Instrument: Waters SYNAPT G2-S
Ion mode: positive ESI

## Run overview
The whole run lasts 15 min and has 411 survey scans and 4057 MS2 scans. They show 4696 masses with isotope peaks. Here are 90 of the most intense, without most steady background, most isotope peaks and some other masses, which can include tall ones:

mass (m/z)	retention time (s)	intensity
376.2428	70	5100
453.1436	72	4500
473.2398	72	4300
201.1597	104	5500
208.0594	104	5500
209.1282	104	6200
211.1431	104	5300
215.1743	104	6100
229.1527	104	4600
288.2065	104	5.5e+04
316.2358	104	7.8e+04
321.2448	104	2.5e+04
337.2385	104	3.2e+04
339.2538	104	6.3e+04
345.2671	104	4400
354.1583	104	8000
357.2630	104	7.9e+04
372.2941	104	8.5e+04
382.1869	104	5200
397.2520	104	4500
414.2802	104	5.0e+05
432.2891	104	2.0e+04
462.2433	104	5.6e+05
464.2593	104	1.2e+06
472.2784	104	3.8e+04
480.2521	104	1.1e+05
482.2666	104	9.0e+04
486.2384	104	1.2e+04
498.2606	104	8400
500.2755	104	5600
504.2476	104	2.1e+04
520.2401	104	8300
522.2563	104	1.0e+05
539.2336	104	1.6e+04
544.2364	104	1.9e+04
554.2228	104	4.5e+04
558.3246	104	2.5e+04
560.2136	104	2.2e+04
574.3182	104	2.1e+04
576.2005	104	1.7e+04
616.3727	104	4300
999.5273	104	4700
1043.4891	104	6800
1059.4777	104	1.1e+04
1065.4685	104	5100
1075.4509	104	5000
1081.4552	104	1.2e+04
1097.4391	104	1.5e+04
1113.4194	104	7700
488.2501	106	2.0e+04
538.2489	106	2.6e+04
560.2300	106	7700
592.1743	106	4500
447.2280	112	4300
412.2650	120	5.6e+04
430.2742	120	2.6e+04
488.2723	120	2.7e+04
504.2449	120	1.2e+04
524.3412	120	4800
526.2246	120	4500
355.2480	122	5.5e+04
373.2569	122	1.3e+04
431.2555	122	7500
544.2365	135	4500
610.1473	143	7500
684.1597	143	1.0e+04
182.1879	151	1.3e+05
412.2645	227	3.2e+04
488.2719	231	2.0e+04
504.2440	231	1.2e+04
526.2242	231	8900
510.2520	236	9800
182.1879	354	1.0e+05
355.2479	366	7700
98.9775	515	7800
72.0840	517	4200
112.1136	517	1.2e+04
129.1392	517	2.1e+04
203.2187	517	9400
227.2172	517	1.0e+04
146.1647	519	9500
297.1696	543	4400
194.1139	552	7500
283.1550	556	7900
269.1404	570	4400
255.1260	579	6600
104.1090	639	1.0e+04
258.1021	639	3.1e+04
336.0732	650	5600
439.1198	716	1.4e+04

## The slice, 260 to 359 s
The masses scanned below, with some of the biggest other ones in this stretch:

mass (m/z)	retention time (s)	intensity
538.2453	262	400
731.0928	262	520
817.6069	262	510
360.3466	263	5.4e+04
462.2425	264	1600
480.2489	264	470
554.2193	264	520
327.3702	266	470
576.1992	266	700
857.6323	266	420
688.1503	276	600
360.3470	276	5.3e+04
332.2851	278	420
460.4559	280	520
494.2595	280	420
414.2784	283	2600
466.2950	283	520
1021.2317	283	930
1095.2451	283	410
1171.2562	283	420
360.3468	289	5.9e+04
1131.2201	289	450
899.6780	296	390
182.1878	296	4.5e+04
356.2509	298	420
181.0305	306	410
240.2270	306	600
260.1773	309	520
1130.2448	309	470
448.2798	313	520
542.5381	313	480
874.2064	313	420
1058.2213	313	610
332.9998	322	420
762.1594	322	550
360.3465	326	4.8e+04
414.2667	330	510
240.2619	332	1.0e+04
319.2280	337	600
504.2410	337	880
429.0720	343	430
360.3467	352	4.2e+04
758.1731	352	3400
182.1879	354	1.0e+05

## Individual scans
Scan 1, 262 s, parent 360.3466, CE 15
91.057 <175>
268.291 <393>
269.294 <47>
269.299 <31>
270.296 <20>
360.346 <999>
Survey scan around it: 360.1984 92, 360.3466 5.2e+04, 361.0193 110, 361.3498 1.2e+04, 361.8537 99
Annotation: Ion formula probably C21H46NO3+. This spectrum alone may not be enough to confirm it.

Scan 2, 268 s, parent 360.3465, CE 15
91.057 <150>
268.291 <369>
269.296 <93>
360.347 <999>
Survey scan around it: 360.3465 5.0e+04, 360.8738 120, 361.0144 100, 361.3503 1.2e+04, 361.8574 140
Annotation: Ion formula probably C21H46NO3+. This spectrum alone may not be enough to confirm it.

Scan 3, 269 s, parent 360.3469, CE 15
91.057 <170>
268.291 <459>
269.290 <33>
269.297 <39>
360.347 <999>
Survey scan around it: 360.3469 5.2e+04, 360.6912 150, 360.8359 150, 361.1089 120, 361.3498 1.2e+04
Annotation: Ion formula probably C21H46NO3+. This spectrum alone may not be enough to confirm it.

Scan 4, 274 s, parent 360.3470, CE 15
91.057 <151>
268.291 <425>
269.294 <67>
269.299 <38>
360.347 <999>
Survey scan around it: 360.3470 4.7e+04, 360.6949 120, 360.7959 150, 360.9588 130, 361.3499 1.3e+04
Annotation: Ion formula probably C21H46NO3+. This spectrum alone may not be enough to confirm it.

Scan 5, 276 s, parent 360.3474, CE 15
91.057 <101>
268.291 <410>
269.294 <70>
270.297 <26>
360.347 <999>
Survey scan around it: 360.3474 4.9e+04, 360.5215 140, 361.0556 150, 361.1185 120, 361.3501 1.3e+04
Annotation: Ion formula probably C21H46NO3+. This spectrum alone may not be enough to confirm it.

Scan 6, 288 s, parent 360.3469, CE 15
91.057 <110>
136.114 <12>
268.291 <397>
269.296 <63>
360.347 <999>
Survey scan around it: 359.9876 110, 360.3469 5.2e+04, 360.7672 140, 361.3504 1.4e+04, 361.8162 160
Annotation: Ion formula probably C21H46NO3+. This spectrum alone may not be enough to confirm it.

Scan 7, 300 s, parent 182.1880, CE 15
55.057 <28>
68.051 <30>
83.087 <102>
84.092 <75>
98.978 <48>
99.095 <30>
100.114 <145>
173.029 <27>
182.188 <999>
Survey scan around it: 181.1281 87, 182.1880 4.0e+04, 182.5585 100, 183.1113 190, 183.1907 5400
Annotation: No annotation.

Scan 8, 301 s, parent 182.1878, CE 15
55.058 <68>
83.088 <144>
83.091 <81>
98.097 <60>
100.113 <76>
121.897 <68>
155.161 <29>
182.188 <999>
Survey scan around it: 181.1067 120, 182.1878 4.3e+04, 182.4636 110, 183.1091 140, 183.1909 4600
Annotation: Ion formula probably C12H24N+. A better scan would help confirm this.

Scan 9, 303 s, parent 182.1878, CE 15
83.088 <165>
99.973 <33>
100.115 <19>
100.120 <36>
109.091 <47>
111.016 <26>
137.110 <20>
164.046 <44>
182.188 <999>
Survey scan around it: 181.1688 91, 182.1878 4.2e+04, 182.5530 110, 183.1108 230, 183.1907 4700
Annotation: Ion formula probably C12H24N+. A better scan would help confirm this.

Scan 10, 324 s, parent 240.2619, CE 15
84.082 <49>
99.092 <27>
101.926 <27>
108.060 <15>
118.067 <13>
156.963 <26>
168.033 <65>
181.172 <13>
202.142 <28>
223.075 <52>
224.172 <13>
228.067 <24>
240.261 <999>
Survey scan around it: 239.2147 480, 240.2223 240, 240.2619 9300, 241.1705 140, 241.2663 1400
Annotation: No confident match or formula.

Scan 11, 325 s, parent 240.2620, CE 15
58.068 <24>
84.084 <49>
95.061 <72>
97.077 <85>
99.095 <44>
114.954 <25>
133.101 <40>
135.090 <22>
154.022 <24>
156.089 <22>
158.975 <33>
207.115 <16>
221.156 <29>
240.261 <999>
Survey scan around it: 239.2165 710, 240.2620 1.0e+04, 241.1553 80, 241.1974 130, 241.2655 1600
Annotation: Unknown.

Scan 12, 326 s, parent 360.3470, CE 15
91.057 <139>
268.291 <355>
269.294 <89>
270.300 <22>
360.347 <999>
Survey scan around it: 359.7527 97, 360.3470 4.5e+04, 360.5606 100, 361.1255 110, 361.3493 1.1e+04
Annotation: Ion formula probably C21H46NO3+. This spectrum alone may not be enough to confirm it.

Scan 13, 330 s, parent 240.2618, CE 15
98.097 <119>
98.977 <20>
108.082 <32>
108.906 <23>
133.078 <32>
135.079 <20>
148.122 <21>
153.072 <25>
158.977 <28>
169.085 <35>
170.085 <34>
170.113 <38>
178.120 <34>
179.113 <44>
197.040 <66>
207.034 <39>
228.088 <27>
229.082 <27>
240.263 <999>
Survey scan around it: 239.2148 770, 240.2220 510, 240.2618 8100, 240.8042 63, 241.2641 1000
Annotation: No confident match or formula.

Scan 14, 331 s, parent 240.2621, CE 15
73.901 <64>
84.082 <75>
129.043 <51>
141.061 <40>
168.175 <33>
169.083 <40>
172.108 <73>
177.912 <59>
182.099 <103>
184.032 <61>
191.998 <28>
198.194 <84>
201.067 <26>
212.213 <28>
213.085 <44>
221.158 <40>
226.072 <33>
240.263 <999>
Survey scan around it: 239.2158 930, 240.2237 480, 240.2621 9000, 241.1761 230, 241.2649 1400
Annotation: Unassigned.

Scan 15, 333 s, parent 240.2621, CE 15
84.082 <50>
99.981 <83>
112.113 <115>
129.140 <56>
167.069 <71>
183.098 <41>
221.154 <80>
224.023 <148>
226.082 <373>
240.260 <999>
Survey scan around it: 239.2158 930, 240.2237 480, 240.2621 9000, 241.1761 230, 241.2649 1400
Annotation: Unknown.

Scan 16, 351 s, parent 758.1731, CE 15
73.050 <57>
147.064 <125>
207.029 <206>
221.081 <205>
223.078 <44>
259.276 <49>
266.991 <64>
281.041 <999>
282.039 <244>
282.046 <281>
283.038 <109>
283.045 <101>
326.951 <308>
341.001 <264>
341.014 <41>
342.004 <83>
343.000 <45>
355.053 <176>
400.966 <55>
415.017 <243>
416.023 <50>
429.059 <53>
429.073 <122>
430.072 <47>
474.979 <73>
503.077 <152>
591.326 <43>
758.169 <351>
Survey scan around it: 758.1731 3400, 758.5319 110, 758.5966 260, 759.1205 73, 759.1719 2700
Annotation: No confident match or formula.

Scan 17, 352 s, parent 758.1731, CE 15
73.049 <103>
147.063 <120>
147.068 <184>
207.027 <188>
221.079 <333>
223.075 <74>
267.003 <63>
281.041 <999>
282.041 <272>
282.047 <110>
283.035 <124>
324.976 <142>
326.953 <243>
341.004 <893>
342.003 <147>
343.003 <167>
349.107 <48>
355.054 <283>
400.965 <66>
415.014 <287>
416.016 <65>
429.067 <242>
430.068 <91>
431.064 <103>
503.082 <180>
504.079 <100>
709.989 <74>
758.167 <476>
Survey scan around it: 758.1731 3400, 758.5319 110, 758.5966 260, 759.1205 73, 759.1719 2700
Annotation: No confident match or formula.

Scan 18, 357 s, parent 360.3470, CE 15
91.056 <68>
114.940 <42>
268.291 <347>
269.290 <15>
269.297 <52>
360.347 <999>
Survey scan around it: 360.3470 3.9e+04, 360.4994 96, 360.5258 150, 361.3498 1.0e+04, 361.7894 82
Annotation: Ion formula probably C21H46NO3+. This spectrum alone may not be enough to confirm it.

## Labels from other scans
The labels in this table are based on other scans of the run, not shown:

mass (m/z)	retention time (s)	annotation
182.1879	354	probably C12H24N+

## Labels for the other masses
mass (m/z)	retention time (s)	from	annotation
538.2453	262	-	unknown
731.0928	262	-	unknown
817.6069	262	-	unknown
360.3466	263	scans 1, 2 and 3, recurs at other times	tentatively C21H46NO3+ (perhaps background, or a peak's tail)
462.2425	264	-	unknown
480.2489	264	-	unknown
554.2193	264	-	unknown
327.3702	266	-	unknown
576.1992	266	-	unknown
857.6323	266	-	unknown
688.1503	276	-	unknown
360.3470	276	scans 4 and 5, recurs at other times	tentatively C21H46NO3+ (perhaps background, or a peak's tail)
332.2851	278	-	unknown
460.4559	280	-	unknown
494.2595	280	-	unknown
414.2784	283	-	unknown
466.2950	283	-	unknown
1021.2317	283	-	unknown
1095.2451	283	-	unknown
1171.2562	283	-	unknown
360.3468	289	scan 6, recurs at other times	tentatively C21H46NO3+ (perhaps background, or a peak's tail)
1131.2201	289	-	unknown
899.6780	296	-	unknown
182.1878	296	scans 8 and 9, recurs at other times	tentatively C12H24N+ (perhaps background, or a peak's tail)
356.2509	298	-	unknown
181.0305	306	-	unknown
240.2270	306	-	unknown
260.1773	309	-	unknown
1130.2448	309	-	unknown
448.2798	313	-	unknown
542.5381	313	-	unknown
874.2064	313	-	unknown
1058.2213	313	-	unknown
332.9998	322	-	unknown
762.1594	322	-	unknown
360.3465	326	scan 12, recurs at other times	tentatively C21H46NO3+ (perhaps background, or a peak's tail)
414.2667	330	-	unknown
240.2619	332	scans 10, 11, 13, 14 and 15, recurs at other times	unknown (perhaps background, or a peak's tail)
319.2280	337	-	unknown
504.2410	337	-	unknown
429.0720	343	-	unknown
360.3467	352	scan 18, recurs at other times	tentatively C21H46NO3+ (perhaps background, or a peak's tail)
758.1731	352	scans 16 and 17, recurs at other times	unknown (perhaps background, or a peak's tail)